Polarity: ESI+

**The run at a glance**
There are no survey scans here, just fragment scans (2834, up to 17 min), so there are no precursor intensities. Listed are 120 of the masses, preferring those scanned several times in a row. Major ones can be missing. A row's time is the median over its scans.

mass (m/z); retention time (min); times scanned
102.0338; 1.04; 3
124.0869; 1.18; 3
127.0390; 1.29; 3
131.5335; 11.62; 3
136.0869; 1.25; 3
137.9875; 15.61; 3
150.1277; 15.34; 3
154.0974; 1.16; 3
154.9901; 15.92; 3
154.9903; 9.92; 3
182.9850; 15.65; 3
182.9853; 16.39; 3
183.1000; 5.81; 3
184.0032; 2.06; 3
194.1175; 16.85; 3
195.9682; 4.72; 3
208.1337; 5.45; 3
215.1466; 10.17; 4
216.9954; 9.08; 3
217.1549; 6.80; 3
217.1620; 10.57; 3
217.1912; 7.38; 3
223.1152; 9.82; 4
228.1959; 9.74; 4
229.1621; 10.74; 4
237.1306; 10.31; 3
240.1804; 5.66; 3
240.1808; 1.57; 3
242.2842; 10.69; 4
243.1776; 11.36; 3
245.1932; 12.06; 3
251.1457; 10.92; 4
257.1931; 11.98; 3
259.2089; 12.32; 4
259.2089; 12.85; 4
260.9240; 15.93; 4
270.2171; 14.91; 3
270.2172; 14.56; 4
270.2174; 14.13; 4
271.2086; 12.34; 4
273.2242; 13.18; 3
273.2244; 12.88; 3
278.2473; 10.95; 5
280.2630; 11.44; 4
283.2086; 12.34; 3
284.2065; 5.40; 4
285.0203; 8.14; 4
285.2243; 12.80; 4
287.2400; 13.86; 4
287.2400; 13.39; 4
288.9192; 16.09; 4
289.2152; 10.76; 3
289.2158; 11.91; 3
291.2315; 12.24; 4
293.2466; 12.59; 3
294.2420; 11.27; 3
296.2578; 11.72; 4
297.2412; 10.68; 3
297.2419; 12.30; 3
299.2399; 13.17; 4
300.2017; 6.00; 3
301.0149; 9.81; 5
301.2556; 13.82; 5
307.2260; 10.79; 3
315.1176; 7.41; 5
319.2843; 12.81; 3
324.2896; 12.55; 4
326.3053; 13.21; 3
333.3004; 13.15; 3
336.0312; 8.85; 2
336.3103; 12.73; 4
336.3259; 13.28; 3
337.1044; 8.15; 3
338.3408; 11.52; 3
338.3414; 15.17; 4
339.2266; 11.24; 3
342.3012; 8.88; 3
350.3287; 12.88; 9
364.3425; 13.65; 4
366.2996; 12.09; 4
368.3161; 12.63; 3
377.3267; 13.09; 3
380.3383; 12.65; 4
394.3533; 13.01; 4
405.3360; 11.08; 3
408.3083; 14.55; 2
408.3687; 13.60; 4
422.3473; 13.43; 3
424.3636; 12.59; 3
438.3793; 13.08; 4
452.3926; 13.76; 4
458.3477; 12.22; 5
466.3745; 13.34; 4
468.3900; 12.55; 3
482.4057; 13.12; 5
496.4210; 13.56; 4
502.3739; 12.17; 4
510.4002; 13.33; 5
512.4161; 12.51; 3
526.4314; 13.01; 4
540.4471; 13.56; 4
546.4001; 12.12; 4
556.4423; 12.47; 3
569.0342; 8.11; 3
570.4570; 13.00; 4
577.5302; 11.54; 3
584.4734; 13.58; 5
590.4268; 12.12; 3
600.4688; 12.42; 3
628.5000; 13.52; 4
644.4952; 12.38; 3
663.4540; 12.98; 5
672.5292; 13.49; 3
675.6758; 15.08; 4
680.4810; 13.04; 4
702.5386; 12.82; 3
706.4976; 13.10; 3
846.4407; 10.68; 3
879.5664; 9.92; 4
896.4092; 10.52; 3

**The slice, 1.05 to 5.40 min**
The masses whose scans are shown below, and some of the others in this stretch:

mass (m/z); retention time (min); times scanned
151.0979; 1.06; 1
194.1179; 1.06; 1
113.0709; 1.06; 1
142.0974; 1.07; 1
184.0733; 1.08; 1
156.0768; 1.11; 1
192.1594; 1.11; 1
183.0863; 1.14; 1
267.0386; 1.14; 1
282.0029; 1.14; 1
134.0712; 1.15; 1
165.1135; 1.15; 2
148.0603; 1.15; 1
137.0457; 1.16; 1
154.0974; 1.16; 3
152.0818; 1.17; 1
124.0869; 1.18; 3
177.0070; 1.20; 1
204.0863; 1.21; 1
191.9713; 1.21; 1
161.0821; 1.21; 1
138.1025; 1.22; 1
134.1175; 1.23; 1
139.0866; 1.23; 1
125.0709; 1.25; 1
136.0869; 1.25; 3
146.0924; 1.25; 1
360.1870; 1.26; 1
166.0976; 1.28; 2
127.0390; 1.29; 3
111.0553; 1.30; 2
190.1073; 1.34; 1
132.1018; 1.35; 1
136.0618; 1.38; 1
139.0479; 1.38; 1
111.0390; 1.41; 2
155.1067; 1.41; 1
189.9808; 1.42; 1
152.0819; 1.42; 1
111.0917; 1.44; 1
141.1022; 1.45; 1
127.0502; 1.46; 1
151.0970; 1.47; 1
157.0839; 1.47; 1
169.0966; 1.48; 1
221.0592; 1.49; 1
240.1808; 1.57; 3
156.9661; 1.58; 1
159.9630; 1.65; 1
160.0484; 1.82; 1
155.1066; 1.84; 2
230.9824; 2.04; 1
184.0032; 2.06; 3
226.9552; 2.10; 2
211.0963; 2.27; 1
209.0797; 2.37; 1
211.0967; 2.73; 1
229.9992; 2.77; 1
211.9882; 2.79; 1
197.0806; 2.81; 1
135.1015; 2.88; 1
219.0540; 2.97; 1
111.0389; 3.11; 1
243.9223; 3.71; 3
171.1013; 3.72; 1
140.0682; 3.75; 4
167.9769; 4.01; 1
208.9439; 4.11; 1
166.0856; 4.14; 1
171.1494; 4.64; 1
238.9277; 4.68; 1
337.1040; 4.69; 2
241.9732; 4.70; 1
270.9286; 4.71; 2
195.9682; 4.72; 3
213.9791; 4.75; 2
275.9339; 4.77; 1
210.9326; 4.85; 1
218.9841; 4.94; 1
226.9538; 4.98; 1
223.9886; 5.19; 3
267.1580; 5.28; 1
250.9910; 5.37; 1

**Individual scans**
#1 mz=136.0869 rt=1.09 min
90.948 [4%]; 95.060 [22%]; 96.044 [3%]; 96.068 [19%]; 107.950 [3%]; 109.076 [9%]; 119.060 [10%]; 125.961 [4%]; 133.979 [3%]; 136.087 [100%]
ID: The ion is C7H10N3+.
Peak formulas, by exact mass:
95.060 C5H7N2+ loss of C2H3N
109.076 C6H9N2+ loss of HCN
119.060 C7H7N2+ loss of NH3
136.087 C7H10N3+ precursor

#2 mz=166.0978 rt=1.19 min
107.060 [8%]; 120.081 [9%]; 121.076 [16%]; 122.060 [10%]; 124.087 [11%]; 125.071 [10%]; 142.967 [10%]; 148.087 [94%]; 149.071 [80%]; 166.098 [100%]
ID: Ion C8H12N3O+, likely [M+H]+ of C8H11N3O; structure open.
Peak formulas, by exact mass:
107.060 C6H7N2+ loss of C2H5NO
121.076 C7H9N2+ loss of CH3NO
122.060 C7H8NO+ loss of CH4N2
124.087 C6H10N3+ loss of C2H2O
125.071 C6H9N2O+ loss of C2H3N
148.087 C8H10N3+ loss of H2O
149.071 C8H9N2O+ loss of NH3
166.098 C8H12N3O+ precursor

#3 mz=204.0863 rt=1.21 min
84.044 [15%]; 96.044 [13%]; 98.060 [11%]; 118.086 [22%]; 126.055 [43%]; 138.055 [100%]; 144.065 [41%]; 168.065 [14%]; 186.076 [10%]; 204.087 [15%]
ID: [M+H-H2O]+, C8H15NO6, CC(=O)NC1C(O)OC(CO)C(O)C1O, N-acetylglucosamine [level 2] Ambiguous: N-Acetyl-D-Mannosamine (CC(=O)NC(C=O)C(O)C(O)C(O)CO) fits too.
Peak formulas, by exact mass:
84.044 C4H6NO+
96.044 C5H6NO+
98.060 C5H8NO+
126.055 C6H8NO2+ loss of C2H6O3
138.055 C7H8NO2+
144.065 C6H10NO3+ loss of C2H4O2
168.065 C8H10NO3+ loss of 2 H2O
186.076 C8H12NO4+ loss of H2O
204.087 C8H14NO5+ precursor

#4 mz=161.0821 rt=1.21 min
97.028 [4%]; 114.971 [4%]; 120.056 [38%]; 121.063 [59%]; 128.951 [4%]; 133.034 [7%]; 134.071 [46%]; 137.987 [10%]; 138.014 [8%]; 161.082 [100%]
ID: Tentative composition C8H9N4+. The call may need more than this one scan.
Peak formulas, by exact mass:
120.056 C6H6N3+ loss of C2H3N
121.063 C6H7N3+•
134.071 C7H8N3+ loss of HCN
161.082 C8H9N4+ precursor

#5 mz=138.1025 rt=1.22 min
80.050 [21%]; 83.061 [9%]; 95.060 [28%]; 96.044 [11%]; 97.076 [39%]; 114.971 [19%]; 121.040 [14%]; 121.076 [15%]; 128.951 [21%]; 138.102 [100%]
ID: The ion is C7H12N3+.
Peak formulas, by exact mass:
80.050 C5H6N+ loss of C2H6N2
83.061 C4H7N2+ loss of C3H5N
95.060 C5H7N2+ loss of C2H5N
97.076 C5H9N2+ loss of C2H3N
121.076 C7H9N2+ loss of NH3
138.102 C7H12N3+ precursor

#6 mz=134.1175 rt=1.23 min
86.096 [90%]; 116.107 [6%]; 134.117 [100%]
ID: The ion is C6H16NO2+.
Peak formulas, by exact mass:
86.096 C5H12N+ loss of CH4O2
116.107 C6H14NO+ loss of H2O
134.117 C6H16NO2+ precursor

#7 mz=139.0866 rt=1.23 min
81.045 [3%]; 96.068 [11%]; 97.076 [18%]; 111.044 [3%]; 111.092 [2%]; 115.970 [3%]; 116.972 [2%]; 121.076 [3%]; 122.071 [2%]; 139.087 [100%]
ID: The ion is C7H11N2O+.
Peak formulas, by exact mass:
81.045 C4H5N2+ loss of C3H6O
97.076 C5H9N2+ loss of C2H2O
111.092 C6H11N2+ loss of CO
121.076 C7H9N2+ loss of H2O
139.087 C7H11N2O+ precursor

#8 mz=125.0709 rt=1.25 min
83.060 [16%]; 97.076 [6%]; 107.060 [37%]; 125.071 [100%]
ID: Ion C6H9N2O+, likely [M+H]+ of C6H8N2O; structure open.
Peak formulas, by exact mass:
83.060 C4H7N2+ loss of C2H2O
97.076 C5H9N2+ loss of CO
107.060 C6H7N2+ loss of H2O
125.071 C6H9N2O+ precursor

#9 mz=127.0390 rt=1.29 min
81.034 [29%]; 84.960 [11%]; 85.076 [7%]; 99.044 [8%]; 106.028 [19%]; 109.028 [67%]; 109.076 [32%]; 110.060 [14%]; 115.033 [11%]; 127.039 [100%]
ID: The ion is C6H7O3+.
Peak formulas, by exact mass:
81.034 C5H5O+ loss of CH2O2
99.044 C5H7O2+ loss of CO
109.028 C6H5O2+ loss of H2O
127.039 C6H7O3+ precursor

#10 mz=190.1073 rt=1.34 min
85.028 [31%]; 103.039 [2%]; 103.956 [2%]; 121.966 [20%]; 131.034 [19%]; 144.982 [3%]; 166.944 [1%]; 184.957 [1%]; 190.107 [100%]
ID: The ion is C8H16NO4+.
Peak formulas, by exact mass:
85.028 C4H5O2+
103.039 C4H7O3+ loss of C4H9NO
131.034 C5H7O4+ loss of C3H9N
190.107 C8H16NO4+ precursor

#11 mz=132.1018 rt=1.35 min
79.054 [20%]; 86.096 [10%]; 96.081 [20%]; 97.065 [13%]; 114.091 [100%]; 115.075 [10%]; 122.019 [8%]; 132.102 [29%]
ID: Ion C6H14NO2+, likely [M+H]+ of C6H13NO2; structure open.
Peak formulas, by exact mass:
79.054 C6H7+ loss of 2 H2O + NH3
86.096 C5H12N+ loss of CH2O2
96.081 C6H10N+ loss of 2 H2O
97.065 C6H9O+ loss of H2O + NH3
114.091 C6H12NO+ loss of H2O
115.075 C6H11O2+ loss of NH3
132.102 C6H14NO2+ precursor
Candidates for C6H13NO2 [M+H]+, with the chance of each:
Aminocaproic acid, NCCCCCC(=O)O (0.23)
NCCCCC(O)C=O (in silico) (0.04)
none of these (0.73)

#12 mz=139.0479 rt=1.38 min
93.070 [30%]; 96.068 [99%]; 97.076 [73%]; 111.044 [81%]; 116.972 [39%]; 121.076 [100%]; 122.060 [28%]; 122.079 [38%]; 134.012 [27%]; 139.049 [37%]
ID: Unassigned.

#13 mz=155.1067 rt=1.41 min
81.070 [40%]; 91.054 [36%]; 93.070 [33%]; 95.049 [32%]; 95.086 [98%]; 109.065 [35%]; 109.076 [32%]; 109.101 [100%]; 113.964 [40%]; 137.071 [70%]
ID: The ion is C9H15O2+.
Peak formulas, by exact mass:
81.070 C6H9+ loss of C3H6O2
91.054 C7H7+
93.070 C7H9+ loss of C2H6O2
95.049 C6H7O+ loss of C3H8O
95.086 C7H11+ loss of C2H4O2
109.065 C7H9O+ loss of C2H6O
109.101 C8H13+ loss of CH2O2
Candidates for C9H14O2 [M+H]+, with the chance of each:
Octahydrocoumarin, trans-(-)-, O=C1CCC2CCCCC2O1 (0.21)
5-[(Z)-pent-2-enyl]oxolan-2-one, CCC=CCC1CCC(=O)O1 (0.14)
7-methyl-octahydrocyclopenta[c]pyran-1-one, CC1CCC2CCOC(=O)C12 (0.06)
none of these (0.59)

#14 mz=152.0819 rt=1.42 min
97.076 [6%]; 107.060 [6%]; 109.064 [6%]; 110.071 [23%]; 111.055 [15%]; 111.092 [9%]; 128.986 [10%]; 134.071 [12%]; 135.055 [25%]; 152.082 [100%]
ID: The ion is C7H10N3O+.
Peak formulas, by exact mass:
97.076 C5H9N2+ loss of C2HNO
107.060 C6H7N2+ loss of CH3NO
109.064 C5H7N3+•
110.071 C5H8N3+ loss of C2H2O
111.055 C5H7N2O+ loss of C2H3N
134.071 C7H8N3+ loss of H2O
135.055 C7H7N2O+ loss of NH3
152.082 C7H10N3O+ precursor

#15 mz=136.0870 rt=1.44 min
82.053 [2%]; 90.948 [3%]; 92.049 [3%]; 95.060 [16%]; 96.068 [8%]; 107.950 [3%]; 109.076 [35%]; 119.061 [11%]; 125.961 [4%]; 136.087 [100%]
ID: The ion is C7H10N3+.
Peak formulas, by exact mass:
92.049 C6H6N+ loss of CH4N2
95.060 C5H7N2+ loss of C2H3N
109.076 C6H9N2+ loss of HCN
119.061 C7H7N2+ loss of NH3
136.087 C7H10N3+ precursor

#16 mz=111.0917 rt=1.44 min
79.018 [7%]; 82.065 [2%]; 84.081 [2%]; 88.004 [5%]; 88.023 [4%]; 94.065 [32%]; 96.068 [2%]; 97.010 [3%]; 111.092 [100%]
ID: The ion is C6H11N2+.
Peak formulas, by exact mass:
82.065 C5H8N+ loss of CH3N
84.081 C5H10N+ loss of HCN
94.065 C6H8N+ loss of NH3
111.092 C6H11N2+ precursor

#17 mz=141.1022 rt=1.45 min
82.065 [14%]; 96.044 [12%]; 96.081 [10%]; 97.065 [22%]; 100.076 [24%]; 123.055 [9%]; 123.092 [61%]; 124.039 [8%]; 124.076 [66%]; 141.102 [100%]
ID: The ion is C7H13N2O+.
Peak formulas, by exact mass:
82.065 C5H8N+ loss of C2H5NO
96.044 C5H6NO+ loss of C2H7N
96.081 C6H10N+ loss of CH3NO
97.065 C6H9O+ loss of CH4N2
100.076 C5H10NO+ loss of C2H3N
123.092 C7H11N2+ loss of H2O
124.076 C7H10NO+ loss of NH3
141.102 C7H13N2O+ precursor

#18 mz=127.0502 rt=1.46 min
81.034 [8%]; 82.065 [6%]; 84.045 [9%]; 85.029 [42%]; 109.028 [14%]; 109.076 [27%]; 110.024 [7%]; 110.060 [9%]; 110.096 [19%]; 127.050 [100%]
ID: Ion C5H7N2O2+, likely [M+H]+ of C5H6N2O2; structure open.

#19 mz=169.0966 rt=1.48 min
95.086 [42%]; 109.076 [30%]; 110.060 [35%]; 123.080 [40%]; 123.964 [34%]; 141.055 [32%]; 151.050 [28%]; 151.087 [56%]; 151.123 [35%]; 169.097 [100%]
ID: Ion C8H13N2O2+, likely [M+H]+ of C8H12N2O2; structure open.
Peak formulas, by exact mass:
95.086 C7H11+ loss of CH2N2O2
109.076 C6H9N2+ loss of C2H4O2
110.060 C6H8NO+ loss of C2H5NO
151.087 C8H11N2O+ loss of H2O
169.097 C8H13N2O2+ precursor

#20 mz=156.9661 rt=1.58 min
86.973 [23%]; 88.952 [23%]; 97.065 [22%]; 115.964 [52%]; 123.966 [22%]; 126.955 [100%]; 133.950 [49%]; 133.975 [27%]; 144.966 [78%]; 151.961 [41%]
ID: Likely inorganic or metal-containing ion.

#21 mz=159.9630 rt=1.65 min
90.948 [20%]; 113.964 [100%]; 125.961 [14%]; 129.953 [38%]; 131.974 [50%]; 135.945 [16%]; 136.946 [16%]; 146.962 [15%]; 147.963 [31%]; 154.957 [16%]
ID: Likely inorganic or metal-containing ion.

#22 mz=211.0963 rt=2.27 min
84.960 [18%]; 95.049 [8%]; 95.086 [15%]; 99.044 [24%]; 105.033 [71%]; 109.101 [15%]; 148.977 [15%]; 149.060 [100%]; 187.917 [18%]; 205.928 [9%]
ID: [M+H]+ of C11H14O4; a weak lead is 2-(2-Hydroxyethoxy)ethyl benzoate, O=C(OCCOCCO)c1ccccc1 or something close to it.
Peak formulas, by exact mass:
95.049 C6H7O+
95.086 C7H11+
99.044 C5H7O2+
105.033 C7H5O+
109.101 C8H13+
149.060 C9H9O2+ loss of C2H6O2
Candidates for C11H14O4 [M+H]+, with the chance of each:
2-(2-Hydroxyethoxy)ethyl benzoate, O=C(OCCOCCO)c1ccccc1 (0.45)
none of these (0.55)

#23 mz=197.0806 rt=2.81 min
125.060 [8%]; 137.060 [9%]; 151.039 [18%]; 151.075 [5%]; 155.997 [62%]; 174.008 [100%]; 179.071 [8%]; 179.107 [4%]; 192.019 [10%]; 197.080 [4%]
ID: Ion C10H13O4+, likely [M+H]+ of C10H12O4; structure open. Some main peaks are unassigned, so the spectrum may be mixed.

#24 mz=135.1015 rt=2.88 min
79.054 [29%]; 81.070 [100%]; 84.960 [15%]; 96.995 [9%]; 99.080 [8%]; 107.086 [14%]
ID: Ion C6H15O3+, likely [M+H]+ of C6H14O3; structure open.
Peak formulas, by exact mass:
81.070 C6H9+ loss of 3 H2O
99.080 C6H11O+ loss of 2 H2O
Candidates for C6H14O3 [M+H]+, with the chance of each:
1,2,6-Hexanetriol, OCCCCC(O)CO (0.35)
3-methylpentane-1,2,4-triol, CC(O)C(C)C(O)CO (0.05)
hexane-1,2,4-triol, CCC(O)CC(O)CO (0.05)
Trimethylolpropane, CCC(CO)(CO)CO (0.05)
none of these (0.50)

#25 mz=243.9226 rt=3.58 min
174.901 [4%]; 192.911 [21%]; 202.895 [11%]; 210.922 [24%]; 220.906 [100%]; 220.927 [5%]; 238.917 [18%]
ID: Likely inorganic or metal-containing ion.

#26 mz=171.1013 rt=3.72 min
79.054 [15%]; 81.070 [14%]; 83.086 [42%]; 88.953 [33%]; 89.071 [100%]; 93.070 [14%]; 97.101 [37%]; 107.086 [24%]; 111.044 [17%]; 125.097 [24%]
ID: Ion C9H15O3+, likely [M+H]+ of C9H14O3; structure open.
Peak formulas, by exact mass:
79.054 C6H7+ loss of C3H8O3
81.070 C6H9+ loss of C3H6O3
83.086 C6H11+ loss of C3H4O3
93.070 C7H9+ loss of C2H6O3
97.101 C7H13+ loss of C2H2O3
107.086 C8H11+ loss of CH2O2 + H2O
111.044 C6H7O2+ loss of C3H8O
125.097 C8H13O+ loss of CH2O2

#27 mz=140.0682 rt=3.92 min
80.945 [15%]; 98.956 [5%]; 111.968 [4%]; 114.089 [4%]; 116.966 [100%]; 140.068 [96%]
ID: Likely inorganic or metal-containing ion.

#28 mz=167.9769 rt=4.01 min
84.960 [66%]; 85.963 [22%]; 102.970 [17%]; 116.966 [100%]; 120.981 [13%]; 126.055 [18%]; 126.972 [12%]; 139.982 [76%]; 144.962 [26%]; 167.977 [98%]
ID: Mass differences fit CO to 139.982.

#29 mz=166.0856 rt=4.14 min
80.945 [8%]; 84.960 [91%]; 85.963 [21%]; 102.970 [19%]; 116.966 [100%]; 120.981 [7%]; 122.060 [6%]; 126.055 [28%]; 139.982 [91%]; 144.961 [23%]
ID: Tentative composition C9H12NO2+. The call may need more than this one scan. Some main peaks are unassigned, so the spectrum may be mixed.

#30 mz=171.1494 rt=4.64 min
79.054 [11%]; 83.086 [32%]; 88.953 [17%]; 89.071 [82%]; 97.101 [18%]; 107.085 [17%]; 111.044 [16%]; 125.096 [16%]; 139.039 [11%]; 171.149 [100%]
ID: Ion C9H19N2O+, likely [M+H]+ of C9H18N2O; structure open.
Peak formulas, by exact mass:
79.054 C6H7+
83.086 C6H11+ loss of C3H8N2O
89.071 C3H9N2O+ loss of C6H10
97.101 C7H13+ loss of C2H6N2O
107.085 C8H11+
125.096 C8H13O+ loss of CH6N2
171.149 C9H19N2O+ precursor
Candidates for C9H18N2O [M+H]+, with the chance of each:
3-Cyclohexyl-1,1-dimethylurea, CN(C)C(=O)NC1CCCCC1 (0.12)
1-Cyclohexyl-3-ethylurea, CCNC(=O)NC1CCCCC1 (0.05)
none of these (0.83)

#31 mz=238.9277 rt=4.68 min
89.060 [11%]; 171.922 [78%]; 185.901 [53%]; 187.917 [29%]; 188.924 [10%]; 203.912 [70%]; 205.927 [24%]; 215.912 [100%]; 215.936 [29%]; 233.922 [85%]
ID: Likely inorganic or metal-containing ion.

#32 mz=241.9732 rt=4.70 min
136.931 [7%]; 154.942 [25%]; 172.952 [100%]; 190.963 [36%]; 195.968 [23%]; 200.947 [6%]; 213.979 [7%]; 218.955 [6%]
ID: Likely inorganic or metal-containing ion.

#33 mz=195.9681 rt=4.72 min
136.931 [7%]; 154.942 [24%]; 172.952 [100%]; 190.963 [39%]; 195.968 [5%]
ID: Likely inorganic or metal-containing ion.

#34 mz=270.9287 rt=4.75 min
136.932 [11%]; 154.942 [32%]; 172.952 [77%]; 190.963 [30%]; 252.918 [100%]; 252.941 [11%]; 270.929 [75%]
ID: Likely inorganic or metal-containing ion.

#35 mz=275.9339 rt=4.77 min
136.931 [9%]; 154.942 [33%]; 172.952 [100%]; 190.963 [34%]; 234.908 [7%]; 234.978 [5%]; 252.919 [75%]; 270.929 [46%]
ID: Likely inorganic or metal-containing ion.

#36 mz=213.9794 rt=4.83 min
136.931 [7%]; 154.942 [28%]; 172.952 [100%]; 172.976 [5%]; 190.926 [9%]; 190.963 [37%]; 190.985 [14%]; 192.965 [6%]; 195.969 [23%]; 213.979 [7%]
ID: Likely inorganic or metal-containing ion.

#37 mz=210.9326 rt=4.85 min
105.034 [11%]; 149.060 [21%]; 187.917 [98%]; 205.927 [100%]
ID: Likely inorganic or metal-containing ion.

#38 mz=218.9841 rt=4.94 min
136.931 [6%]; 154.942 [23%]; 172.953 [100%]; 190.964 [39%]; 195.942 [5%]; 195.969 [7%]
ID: Likely inorganic or metal-containing ion.

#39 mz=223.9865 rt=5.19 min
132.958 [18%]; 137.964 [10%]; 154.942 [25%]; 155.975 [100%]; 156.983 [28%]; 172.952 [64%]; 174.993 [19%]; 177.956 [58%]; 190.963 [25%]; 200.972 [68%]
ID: Likely inorganic or metal-containing ion.

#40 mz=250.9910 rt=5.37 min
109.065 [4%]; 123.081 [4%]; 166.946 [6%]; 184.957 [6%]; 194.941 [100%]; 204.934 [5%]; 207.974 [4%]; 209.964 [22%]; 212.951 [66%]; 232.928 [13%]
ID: Likely inorganic or metal-containing ion.

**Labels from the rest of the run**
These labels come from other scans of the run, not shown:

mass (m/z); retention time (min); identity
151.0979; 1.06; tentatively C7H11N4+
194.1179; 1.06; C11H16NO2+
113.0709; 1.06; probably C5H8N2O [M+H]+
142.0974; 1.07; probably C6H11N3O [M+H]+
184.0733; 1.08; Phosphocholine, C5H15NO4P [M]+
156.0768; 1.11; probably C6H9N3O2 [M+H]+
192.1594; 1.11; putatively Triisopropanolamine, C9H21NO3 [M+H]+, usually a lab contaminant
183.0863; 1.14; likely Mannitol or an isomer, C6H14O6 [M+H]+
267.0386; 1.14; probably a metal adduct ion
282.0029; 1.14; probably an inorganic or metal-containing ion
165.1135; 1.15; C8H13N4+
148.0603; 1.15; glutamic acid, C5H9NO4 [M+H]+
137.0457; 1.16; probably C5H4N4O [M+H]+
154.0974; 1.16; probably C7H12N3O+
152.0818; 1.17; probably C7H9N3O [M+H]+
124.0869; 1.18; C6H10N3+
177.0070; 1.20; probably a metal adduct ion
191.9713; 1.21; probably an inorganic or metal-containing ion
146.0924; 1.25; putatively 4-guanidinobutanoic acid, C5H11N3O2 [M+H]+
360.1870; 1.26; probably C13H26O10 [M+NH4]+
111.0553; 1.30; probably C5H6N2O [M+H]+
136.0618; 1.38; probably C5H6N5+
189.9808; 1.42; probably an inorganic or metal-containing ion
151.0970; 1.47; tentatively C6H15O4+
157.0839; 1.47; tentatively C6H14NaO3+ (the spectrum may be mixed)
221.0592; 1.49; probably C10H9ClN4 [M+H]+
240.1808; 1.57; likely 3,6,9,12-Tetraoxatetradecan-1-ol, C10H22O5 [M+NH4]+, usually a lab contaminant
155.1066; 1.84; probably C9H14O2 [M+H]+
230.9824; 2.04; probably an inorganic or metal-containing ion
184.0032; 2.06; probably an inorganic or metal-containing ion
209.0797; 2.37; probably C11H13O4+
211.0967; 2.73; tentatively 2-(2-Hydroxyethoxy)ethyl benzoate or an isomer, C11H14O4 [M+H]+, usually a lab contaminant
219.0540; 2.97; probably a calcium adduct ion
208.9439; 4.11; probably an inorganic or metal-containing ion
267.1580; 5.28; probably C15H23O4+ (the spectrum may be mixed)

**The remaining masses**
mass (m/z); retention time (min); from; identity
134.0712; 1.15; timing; probably [M+H-H2O]+ of the molecule that gives 152.0818 (C7H9N3O)
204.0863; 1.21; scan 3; putatively N-acetylglucosamine or an isomer, C8H15NO6 [M+H-H2O]+
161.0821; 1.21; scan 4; tentatively C8H9N4+
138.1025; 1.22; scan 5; C7H12N3+
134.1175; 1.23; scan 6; C6H16NO2+
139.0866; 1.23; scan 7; C7H11N2O+
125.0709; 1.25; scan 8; probably C6H8N2O [M+H]+
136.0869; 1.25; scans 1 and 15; C7H10N3+
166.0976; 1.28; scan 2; probably C8H11N3O [M+H]+
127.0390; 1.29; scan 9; C6H7O3+
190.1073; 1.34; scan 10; C8H16NO4+
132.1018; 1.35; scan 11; probably C6H13NO2 [M+H]+
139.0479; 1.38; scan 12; unlabelled
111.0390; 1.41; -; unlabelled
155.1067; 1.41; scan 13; C9H15O2+
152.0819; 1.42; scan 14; C7H10N3O+
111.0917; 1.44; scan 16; C6H11N2+
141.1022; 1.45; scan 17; C7H13N2O+
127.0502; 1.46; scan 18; probably C5H6N2O2 [M+H]+
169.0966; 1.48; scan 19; probably C8H12N2O2 [M+H]+
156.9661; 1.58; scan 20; probably an inorganic or metal-containing ion
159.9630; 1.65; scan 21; probably an inorganic or metal-containing ion
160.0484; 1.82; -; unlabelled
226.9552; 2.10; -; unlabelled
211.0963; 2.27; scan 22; tentatively 2-(2-Hydroxyethoxy)ethyl benzoate or an isomer, C11H14O4 [M+H]+, usually a lab contaminant
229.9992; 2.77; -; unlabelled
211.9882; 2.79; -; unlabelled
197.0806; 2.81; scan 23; probably C10H12O4 [M+H]+ (the spectrum may be mixed)
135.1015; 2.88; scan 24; probably C6H14O3 [M+H]+
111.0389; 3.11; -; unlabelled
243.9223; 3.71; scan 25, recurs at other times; probably an inorganic or metal-containing ion (perhaps background, or a peak's tail)
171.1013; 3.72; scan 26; probably C9H14O3 [M+H]+
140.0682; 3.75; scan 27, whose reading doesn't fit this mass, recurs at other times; unlabelled (perhaps background, or a peak's tail)
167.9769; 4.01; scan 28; unlabelled
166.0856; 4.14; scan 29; tentatively C9H12NO2+ (the spectrum may be mixed)
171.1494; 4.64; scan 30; probably C9H18N2O [M+H]+
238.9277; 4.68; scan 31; probably an inorganic or metal-containing ion
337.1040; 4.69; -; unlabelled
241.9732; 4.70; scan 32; probably an inorganic or metal-containing ion
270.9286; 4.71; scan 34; probably an inorganic or metal-containing ion
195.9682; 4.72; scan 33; probably an inorganic or metal-containing ion
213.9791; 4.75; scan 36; probably an inorganic or metal-containing ion
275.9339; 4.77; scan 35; probably an inorganic or metal-containing ion
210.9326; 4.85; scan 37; probably an inorganic or metal-containing ion
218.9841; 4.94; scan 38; probably an inorganic or metal-containing ion
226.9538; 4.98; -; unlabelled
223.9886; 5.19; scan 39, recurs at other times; probably an inorganic or metal-containing ion (perhaps background, or a peak's tail)
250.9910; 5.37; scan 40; probably an inorganic or metal-containing ion

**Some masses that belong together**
- At 1.17 min, 2 masses probably come from one molecule, C7H9N3O: 152.0818 [M+H]+ and 134.0712 [M+H-H2O]+.